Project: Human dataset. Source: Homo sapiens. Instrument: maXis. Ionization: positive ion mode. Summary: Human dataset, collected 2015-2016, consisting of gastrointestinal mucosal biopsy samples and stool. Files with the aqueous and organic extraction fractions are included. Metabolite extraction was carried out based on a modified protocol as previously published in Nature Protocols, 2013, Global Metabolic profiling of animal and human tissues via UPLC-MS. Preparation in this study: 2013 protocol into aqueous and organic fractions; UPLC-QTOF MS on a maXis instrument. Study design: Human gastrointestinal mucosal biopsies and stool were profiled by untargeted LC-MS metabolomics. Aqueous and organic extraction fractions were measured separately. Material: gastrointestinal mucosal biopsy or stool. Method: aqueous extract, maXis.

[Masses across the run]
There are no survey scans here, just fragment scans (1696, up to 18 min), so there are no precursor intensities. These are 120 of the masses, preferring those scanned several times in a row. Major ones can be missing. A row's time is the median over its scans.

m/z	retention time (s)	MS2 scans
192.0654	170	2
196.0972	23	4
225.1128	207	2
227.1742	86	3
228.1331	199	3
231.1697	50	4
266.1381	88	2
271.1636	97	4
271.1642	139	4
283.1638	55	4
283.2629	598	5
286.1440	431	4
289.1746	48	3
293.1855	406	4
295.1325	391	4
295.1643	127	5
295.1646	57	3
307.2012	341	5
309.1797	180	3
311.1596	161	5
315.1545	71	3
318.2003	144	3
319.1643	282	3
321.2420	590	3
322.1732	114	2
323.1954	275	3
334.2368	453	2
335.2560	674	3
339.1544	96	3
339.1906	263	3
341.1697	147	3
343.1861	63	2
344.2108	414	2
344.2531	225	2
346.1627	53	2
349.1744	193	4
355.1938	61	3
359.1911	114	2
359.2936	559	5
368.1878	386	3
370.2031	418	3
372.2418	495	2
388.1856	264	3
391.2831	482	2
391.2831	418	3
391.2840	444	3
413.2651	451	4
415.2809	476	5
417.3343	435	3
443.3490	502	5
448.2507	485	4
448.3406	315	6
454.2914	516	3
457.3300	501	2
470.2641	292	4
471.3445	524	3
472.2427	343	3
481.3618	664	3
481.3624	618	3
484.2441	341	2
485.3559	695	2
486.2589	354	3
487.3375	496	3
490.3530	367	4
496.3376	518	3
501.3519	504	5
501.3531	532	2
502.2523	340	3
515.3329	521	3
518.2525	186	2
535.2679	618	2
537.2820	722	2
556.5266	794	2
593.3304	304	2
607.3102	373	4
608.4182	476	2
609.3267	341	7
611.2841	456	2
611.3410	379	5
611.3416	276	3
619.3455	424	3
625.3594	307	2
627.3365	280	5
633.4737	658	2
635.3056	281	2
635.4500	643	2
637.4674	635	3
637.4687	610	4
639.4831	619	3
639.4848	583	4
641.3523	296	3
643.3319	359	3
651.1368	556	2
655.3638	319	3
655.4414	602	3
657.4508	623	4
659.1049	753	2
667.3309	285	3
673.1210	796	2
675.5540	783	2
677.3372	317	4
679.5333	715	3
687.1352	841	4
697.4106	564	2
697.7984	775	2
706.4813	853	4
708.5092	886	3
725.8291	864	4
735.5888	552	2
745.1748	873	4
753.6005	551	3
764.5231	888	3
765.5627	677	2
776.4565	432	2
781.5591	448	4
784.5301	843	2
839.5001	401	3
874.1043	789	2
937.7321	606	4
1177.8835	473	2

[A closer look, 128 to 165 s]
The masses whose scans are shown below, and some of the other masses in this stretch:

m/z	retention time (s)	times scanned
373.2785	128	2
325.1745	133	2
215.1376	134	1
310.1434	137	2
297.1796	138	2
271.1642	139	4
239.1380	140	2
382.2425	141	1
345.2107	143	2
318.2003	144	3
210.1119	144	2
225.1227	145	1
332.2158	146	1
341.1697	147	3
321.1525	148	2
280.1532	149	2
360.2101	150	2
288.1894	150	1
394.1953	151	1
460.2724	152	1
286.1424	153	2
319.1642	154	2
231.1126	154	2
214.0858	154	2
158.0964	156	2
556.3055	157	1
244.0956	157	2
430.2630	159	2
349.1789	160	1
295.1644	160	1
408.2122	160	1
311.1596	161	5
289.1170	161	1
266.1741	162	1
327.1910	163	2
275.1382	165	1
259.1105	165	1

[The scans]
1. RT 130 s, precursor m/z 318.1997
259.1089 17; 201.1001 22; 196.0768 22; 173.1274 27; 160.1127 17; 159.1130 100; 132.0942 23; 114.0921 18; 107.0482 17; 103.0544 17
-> By mass alone: 160.1127 C11H14N+, 114.0921 C6H12NO+, 103.0544 C8H7+. Formula: undetermined. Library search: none.

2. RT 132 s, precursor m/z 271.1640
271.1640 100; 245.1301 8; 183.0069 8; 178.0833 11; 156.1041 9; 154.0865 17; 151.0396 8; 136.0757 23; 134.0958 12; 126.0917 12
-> Ion formula probably C13H23N2O4+. This scan alone may not settle the call.

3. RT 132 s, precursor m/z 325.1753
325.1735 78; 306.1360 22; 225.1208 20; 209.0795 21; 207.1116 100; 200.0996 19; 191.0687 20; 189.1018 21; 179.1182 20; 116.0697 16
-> Precursor loses C6H10O4 to 179.1182. Tentative formulas, best first: C16H25N2O5+ 0.57. The first would be C16H24N2O5 as [M+H]+. Under C16H25N2O5+: fragments: 209.0795 C11H13O4+, 207.1116 C11H15N2O2+, 191.0687 C11H11O3+, 189.1018 C11H13N2O+, 179.1182 C10H15N2O+, 116.0697 C5H10NO2+. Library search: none.

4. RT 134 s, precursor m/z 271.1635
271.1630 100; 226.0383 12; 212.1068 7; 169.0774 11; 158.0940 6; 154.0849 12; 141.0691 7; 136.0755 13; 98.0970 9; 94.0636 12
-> Ion formula probably C13H23N2O4+. This scan alone may not settle the call.

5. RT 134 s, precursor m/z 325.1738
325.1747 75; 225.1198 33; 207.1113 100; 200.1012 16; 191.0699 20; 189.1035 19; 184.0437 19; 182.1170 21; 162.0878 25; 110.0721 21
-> Formula: undetermined. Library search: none.

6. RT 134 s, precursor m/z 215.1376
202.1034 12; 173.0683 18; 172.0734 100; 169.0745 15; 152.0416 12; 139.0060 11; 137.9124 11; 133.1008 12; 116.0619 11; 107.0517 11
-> Formula: undetermined. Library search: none.

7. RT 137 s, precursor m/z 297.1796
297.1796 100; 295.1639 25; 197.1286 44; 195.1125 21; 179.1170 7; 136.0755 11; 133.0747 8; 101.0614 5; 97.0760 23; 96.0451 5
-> Ion formula probably C15H25N2O4+. (p = 0.80).
Assigned peaks: m/z 297.1796 C15H25N2O4+ (precursor); m/z 197.1286 C10H17N2O2+; m/z 195.1125 C10H15N2O2+; m/z 179.1170 C10H15N2O+; m/z 136.0755 C8H10NO+; m/z 133.0747 C8H9N2+; m/z 97.0760 C5H9N2+; m/z 96.0451 C5H6NO+

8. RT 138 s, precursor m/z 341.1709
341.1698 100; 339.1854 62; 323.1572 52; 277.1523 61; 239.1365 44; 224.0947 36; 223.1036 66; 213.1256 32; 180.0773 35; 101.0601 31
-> C16H25N2O6+; most likely C16H24N2O6 as [M+H]+. No structure assigned. This scan alone may not settle the call. (p = 0.81).
Assigned peaks: m/z 341.1698 C16H25N2O6+ (precursor); m/z 224.0947 C14H12N2O+•; m/z 213.1256 C15H17O+; m/z 180.0773 C10H12O3+•; m/z 101.0601 C5H9O2+

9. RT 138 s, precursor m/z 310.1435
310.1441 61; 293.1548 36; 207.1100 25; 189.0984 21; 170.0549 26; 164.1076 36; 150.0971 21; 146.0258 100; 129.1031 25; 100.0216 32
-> By mass alone: 164.1076 C10H14NO+, 129.1031 C6H13N2O+. Formula: undetermined. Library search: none.

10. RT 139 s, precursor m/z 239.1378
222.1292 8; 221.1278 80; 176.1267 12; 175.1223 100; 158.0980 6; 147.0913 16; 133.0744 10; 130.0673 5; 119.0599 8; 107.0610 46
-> Ion formula C12H19N2O3+; adduct and structure open. (p = 1.00).
Assigned peaks: m/z 221.1278 C12H17N2O2+ loss of H2O; m/z 175.1223 C11H15N2+ loss of CH2O2 + H2O; m/z 147.0913 C9H11N2+ loss of C3H8O3; m/z 119.0599 C7H7N2+; m/z 107.0610 C6H7N2+

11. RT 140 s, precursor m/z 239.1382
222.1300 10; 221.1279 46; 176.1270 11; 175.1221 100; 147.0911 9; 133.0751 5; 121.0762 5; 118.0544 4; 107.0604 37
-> Ion formula C12H19N2O3+; adduct and structure open. (p = 1.00).
Assigned peaks: m/z 221.1279 C12H17N2O2+ loss of H2O; m/z 175.1221 C11H15N2+ loss of CH2O2 + H2O; m/z 147.0911 C9H11N2+ loss of C3H8O3; m/z 133.0751 C8H9N2+; m/z 121.0762 C7H9N2+; m/z 107.0604 C6H7N2+

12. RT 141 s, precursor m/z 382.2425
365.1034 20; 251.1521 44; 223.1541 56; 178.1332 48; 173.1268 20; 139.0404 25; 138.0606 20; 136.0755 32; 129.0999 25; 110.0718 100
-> Formula: undetermined. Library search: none.

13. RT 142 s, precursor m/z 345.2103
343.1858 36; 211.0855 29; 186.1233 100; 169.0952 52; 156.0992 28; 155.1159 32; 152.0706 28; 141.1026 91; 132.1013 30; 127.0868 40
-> By mass alone: 141.1026 C7H13N2O+, 127.0868 C6H11N2O+. Formula: undetermined. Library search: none.

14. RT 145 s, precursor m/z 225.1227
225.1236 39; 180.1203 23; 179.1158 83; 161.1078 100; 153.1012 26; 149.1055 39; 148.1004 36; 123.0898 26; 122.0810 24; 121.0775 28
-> C11H17N2O3+; most likely C11H16N2O3 as [M+H]+. No structure assigned.

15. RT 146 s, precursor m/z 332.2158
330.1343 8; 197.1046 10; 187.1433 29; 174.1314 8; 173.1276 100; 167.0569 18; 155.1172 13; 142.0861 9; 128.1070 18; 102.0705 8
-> Tentative formulas, best first: C15H30N3O5+ 0.12. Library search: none.

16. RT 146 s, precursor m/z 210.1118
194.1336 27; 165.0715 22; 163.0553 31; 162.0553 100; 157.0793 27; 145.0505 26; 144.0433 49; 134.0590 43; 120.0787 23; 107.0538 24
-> C11H16NO3+; most likely C11H15NO3 as [M+H]+. No structure assigned. Some main peaks are unassigned, so the spectrum may be mixed.

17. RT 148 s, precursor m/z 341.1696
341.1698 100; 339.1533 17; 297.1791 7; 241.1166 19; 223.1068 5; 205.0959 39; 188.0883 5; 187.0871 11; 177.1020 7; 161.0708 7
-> C16H25N2O6+; most likely C16H24N2O6 as [M+H]+. No structure assigned. (p = 0.86).
Assigned peaks: m/z 341.1698 C16H25N2O6+ (precursor); m/z 297.1791 C15H25N2O4+ loss of CO2; m/z 241.1166 C11H17N2O4+; m/z 223.1068 C11H15N2O3+; m/z 205.0959 C11H13N2O2+; m/z 187.0871 C11H11N2O+; m/z 177.1020 C10H13N2O+; m/z 161.0708 C9H9N2O+

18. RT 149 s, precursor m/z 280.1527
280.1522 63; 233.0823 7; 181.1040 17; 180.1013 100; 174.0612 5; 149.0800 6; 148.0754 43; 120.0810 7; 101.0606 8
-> Ion formula probably C15H22NO4+. (p = 0.81).
Assigned peaks: m/z 180.1013 C10H14NO2+; m/z 148.0754 C9H10NO+; m/z 120.0810 C8H10N+; m/z 101.0606 C5H9O2+

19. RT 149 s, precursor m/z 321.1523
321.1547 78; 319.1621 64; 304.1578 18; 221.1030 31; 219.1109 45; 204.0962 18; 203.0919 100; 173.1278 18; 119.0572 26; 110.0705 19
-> By mass alone: 110.0705 C5H8N3+. Formula: undetermined. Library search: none.

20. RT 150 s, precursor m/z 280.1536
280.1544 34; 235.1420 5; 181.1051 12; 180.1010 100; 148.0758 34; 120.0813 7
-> Ion formula C15H22NO4+; adduct and structure open. (p = 0.99).
Assigned peaks: m/z 280.1544 C15H22NO4+ (precursor); m/z 180.1010 C10H14NO2+; m/z 148.0758 C9H10NO+; m/z 120.0813 C8H10N+

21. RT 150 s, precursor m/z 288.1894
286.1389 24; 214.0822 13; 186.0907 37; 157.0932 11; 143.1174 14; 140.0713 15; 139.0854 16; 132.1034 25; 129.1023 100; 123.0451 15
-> Ion formula probably C13H26N3O4+. This scan alone may not settle the call. (p = 0.81).
Assigned peaks: m/z 143.1174 C7H15N2O+; m/z 140.0713 C7H10NO2+; m/z 139.0854 C7H11N2O+; m/z 129.1023 C6H13N2O+

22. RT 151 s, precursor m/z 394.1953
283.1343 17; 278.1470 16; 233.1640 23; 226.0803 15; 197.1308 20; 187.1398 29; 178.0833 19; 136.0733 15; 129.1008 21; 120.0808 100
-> By mass alone: 120.0808 C8H10N+. Tentative formulas, best first: C19H28N3O6+ 0.11. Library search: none.

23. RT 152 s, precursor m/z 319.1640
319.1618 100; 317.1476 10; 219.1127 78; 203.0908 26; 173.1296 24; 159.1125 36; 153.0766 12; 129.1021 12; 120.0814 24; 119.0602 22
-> By mass alone: 120.0814 C8H10N+, 119.0602 C7H7N2+. Formula: undetermined. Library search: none.

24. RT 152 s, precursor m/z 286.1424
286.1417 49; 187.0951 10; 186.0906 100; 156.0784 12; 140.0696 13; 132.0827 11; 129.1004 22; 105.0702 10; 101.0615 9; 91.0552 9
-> C17H20NO3+; most likely C17H19NO3 as [M+H]+. No structure assigned. (p = 0.82).
Assigned peaks: m/z 286.1417 C17H20NO3+ (precursor); m/z 186.0906 C12H12NO+; m/z 140.0696 C7H10NO2+; m/z 105.0702 C8H9+; m/z 91.0552 C7H7+

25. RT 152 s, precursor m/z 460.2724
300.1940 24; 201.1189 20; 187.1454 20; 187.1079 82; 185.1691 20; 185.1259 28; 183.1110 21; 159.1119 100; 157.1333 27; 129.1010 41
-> Formula: undetermined. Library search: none.

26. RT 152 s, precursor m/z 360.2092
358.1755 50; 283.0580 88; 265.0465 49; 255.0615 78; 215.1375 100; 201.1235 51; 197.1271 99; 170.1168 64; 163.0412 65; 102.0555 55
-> By mass alone: 102.0555 C4H8NO2+. Formula: undetermined. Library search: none.

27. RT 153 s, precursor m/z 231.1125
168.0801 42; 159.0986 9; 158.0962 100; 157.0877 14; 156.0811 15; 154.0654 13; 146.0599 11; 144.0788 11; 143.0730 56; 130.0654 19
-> Putatively Tetrahydroharman-3-carboxylic acid (C13H14N2O2, [M+H]+): CC1NC(C(=O)O)Cc2c1[nH]c1ccccc21. Compound class: Alkaloids and derivatives > Harmala alkaloids.
Assigned peaks: m/z 168.0801 C12H10N+ loss of CH5NO2; m/z 158.0962 C11H12N+ loss of C2H3NO2; m/z 157.0877 C11H11N+•; m/z 156.0811 C11H10N+ loss of C2H5NO2; m/z 154.0654 C11H8N+ loss of C2H7NO2; m/z 146.0599 C9H8NO+ loss of C4H7NO; m/z 143.0730 C10H9N+•; m/z 130.0654 C9H8N+ indolylmethyl (quinolinium)

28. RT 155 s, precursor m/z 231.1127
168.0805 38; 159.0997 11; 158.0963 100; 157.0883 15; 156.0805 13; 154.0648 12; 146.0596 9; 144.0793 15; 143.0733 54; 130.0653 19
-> C13H14N2O2, seen as [M+H]+. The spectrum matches Tetrahydroharman-3-carboxylic acid, CC1NC(C(=O)O)Cc2c1[nH]c1ccccc21 (MSI level 2). (Alkaloids and derivatives / Harmala alkaloids).
Assigned peaks: m/z 168.0805 C12H10N+ loss of CH5NO2; m/z 158.0963 C11H12N+ loss of C2H3NO2; m/z 157.0883 C11H11N+•; m/z 156.0805 C11H10N+ loss of C2H5NO2; m/z 154.0648 C11H8N+ loss of C2H7NO2; m/z 146.0596 C9H8NO+ loss of C4H7NO; m/z 143.0733 C10H9N+•; m/z 130.0653 C9H8N+ indolylmethyl (quinolinium)

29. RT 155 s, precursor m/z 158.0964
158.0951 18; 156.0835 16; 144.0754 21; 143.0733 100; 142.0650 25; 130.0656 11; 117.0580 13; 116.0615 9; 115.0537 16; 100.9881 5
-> C11H12N+; most likely C11H11N as [M+H]+. No structure assigned. This scan alone may not settle the call. (p = 0.86).
Candidates for C11H11N [M+H]+, with the chance of each: 2,6-Dimethylquinoline, Cc1ccc2nc(C)ccc2c1: 0.21; something else: 0.79
Assigned peaks: m/z 158.0951 C11H12N+ (precursor); m/z 143.0733 C10H9N+•; m/z 142.0650 C10H8N+ loss of CH4; m/z 130.0656 C9H8N+ loss of C2H4; m/z 117.0580 C8H7N+•; m/z 115.0537 C9H7+ loss of C2H5N

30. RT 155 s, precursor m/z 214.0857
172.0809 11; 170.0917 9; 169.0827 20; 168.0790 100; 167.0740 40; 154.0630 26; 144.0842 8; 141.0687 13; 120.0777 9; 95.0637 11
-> Elutes with scan 27, and together they fit one molecule, C13H14N2O2, as [M+H]+ there and [M+H-NH3]+ here. The ion is then C13H12NO2+.

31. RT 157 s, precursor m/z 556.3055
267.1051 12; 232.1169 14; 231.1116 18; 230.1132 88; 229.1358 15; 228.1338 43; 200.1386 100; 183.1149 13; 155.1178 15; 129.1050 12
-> C24H42N7O8+; most likely C24H41N7O8 as [M+H]+. No structure assigned. This scan alone may not settle the call. (p = 0.88).
Candidates for C24H41N7O8 [M+H]+, with the chance of each: CCC(C)C(NC(=O)C(N)CC(N)=O)C(=O)NC(C(=O)N1CCCC1C(=O)NC(CC(N)=O)C(=O)O)C(C)C (in silico): 0.11; CC(C)CC(NC(=O)C(N)CC(N)=O)C(=O)NC(C(=O)N1CCCC1C(=O)NC(CC(N)=O)C(=O)O)C(C)C (in silico): 0.04; CC(NC(=O)CN)C(=O)NC(C(=O)NC(C(=O)N1CCCC1C(=O)NC(CC(N)=O)C(=O)O)C(C)C)C(C)C: 0.03; something else: 0.82
Assigned peaks: m/z 231.1116 C13H15N2O2+; m/z 228.1338 C10H18N3O3+; m/z 200.1386 C9H18N3O2+; m/z 155.1178 C8H15N2O+

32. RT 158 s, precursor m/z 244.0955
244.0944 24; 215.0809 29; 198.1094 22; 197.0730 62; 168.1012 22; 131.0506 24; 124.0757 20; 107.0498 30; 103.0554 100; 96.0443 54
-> C14H14NO3+; most likely C14H13NO3 as [M+H]+. No structure assigned. Some main peaks are unassigned, so the spectrum may be mixed.

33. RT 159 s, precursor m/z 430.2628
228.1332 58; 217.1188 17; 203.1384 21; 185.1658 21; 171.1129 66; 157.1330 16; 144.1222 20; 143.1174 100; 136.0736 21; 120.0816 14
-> By mass alone: 120.0816 C8H10N+. Formula: undetermined. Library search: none.

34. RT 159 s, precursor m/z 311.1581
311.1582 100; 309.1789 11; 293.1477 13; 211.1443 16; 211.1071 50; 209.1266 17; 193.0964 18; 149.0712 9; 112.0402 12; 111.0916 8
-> Ion formula probably C15H23N2O5+. (p = 0.59).
Assigned peaks: m/z 311.1582 C15H23N2O5+ (precursor); m/z 293.1477 C15H21N2O4+ loss of H2O; m/z 211.1443 C11H19N2O2+; m/z 211.1071 C10H15N2O3+; m/z 209.1266 C11H17N2O2+; m/z 193.0964 C10H13N2O2+; m/z 149.0712 C8H9N2O+; m/z 112.0402 C5H6NO2+; m/z 111.0916 C6H11N2+

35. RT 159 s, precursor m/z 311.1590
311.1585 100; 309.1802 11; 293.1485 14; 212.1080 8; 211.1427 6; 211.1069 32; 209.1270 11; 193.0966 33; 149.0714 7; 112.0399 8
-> Ion formula probably C15H23N2O5+. (p = 0.59).
Assigned peaks: m/z 311.1585 C15H23N2O5+ (precursor); m/z 293.1485 C15H21N2O4+ loss of H2O; m/z 211.1427 C11H19N2O2+; m/z 211.1069 C10H15N2O3+; m/z 209.1270 C11H17N2O2+; m/z 193.0966 C10H13N2O2+; m/z 149.0714 C8H9N2O+; m/z 112.0399 C5H6NO2+

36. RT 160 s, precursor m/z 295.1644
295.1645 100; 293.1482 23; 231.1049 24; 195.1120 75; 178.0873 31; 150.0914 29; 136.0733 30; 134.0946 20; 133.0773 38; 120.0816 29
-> Ion formula probably C15H23N2O4+. This scan alone may not settle the call.

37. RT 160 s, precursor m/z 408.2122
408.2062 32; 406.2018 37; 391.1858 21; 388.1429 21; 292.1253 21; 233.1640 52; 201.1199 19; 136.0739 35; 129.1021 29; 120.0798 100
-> Ion formula probably C20H30N3O6+. (p = 0.57).
Candidates for C20H29N3O6 [M+H]+, with the chance of each: Phe-Leu-Glu, CC(C)CC(NC(=O)C(N)Cc1ccccc1)C(=O)NC(CCC(=O)O)C(=O)O: 0.19; Phe-Ile-Glu, CCC(C)C(NC(=O)C(N)Cc1ccccc1)C(=O)NC(CCC(=O)O)C(=O)O: 0.05; Phe-Glu-Leu, CC(C)CC(NC(=O)C(CCC(=O)O)NC(=O)C(N)Cc1ccccc1)C(=O)O: 0.03; something else: 0.73
Assigned peaks: m/z 391.1858 C20H27N2O6+ loss of NH3; m/z 233.1640 C14H21N2O+; m/z 129.1021 C6H13N2O+; m/z 120.0798 C8H10N+

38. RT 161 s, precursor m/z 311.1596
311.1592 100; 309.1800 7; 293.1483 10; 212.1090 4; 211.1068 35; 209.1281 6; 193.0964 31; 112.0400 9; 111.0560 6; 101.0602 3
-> Ion formula probably C15H23N2O5+. (p = 0.59).
Assigned peaks: m/z 311.1592 C15H23N2O5+ (precursor); m/z 293.1483 C15H21N2O4+ loss of H2O; m/z 211.1068 C10H15N2O3+; m/z 209.1281 C11H17N2O2+; m/z 193.0964 C10H13N2O2+; m/z 112.0400 C5H6NO2+; m/z 111.0560 C5H7N2O+; m/z 101.0602 C5H9O2+

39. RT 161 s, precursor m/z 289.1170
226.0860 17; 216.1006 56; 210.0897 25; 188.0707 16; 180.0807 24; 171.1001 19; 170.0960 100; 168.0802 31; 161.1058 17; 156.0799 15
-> C15H17N2O4+; most likely C15H16N2O4 as [M+H]+. No structure assigned. (p = 0.94).
Candidates for C15H16N2O4 [M+H]+, with the chance of each: O=C(O)CCC1NC(C(=O)O)Cc2c1[nH]c1ccccc21: 0.49; O=C(O)CCC1(C(=O)O)NCCc2c1[nH]c1ccccc21: 0.09; something else: 0.42
Assigned peaks: m/z 226.0860 C14H12NO2+ loss of CH5NO2; m/z 216.1006 C13H14NO2+ loss of C2H3NO2; m/z 210.0897 C14H12NO+ loss of CH5NO3; m/z 188.0707 C11H10NO2+; m/z 180.0807 C13H10N+; m/z 170.0960 C12H12N+; m/z 168.0802 C12H10N+; m/z 156.0799 C11H10N+

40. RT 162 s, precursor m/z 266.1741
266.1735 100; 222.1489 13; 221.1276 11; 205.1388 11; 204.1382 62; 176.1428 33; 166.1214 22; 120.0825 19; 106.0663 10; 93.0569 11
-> C15H24NO3+; most likely C15H23NO3 as [M+H]+. No structure assigned.

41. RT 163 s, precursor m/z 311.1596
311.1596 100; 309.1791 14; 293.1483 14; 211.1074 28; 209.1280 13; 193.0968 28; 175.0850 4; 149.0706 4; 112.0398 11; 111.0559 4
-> Ion formula probably C15H23N2O5+. (p = 0.59).
Assigned peaks: m/z 311.1596 C15H23N2O5+ (precursor); m/z 293.1483 C15H21N2O4+ loss of H2O; m/z 211.1074 C10H15N2O3+; m/z 209.1280 C11H17N2O2+; m/z 193.0968 C10H13N2O2+; m/z 149.0706 C8H9N2O+; m/z 112.0398 C5H6NO2+; m/z 111.0559 C5H7N2O+

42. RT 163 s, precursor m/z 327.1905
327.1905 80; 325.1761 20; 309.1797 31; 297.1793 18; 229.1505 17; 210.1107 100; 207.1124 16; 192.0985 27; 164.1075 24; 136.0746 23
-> Ion formula probably C16H27N2O5+. (p = 0.83).
Assigned peaks: m/z 327.1905 C16H27N2O5+ (precursor); m/z 309.1797 C16H25N2O4+ loss of H2O; m/z 297.1793 C15H25N2O4+ loss of CH2O; m/z 210.1107 C11H16NO3+; m/z 207.1124 C11H15N2O2+; m/z 164.1075 C10H14NO+; m/z 136.0746 C8H10NO+

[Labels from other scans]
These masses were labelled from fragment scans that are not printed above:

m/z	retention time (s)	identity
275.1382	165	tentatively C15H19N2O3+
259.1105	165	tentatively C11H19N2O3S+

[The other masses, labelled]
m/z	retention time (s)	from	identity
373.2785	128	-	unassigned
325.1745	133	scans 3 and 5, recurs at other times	unassigned (perhaps background, or a peak's tail)
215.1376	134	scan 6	unassigned
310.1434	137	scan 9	unassigned
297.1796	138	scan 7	tentatively C15H25N2O4+
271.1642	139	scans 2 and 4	tentatively C13H23N2O4+
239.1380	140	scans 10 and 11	C12H19N2O3+
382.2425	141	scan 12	unassigned
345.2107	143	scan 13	unassigned
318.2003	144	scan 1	unassigned
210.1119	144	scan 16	probably C11H15NO3 [M+H]+ (the spectrum may be mixed)
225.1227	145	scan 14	probably C11H16N2O3 [M+H]+
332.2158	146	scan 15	unassigned
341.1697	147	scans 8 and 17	probably C16H24N2O6 [M+H]+
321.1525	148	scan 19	unassigned
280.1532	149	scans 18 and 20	tentatively C15H22NO4+
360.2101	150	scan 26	unassigned
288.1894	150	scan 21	tentatively C13H26N3O4+
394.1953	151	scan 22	unassigned
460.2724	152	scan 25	unassigned
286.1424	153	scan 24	probably C17H19NO3 [M+H]+
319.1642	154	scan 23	unassigned
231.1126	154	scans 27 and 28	putatively Tetrahydroharman-3-carboxylic acid, C13H14N2O2 [M+H]+
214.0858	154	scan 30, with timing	probably [M+H-NH3]+ of the molecule that gives 231.1126 (putatively Tetrahydroharman-3-carboxylic acid)
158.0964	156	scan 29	probably C11H11N [M+H]+
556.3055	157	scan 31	probably C24H41N7O8 [M+H]+
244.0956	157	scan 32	probably C14H13NO3 [M+H]+ (the spectrum may be mixed)
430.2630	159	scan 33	unassigned
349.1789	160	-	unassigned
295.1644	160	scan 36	tentatively C15H23N2O4+
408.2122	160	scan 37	tentatively C20H30N3O6+
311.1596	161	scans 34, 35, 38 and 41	tentatively C15H23N2O5+
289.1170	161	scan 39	probably C15H16N2O4 [M+H]+
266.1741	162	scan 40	probably C15H23NO3 [M+H]+
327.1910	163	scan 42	tentatively C16H27N2O5+

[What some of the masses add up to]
- At 154 s, 2 masses probably come from one molecule, putatively Tetrahydroharman-3-carboxylic acid (C13H14N2O2): 231.1126 [M+H]+ and 214.0858 [M+H-NH3]+.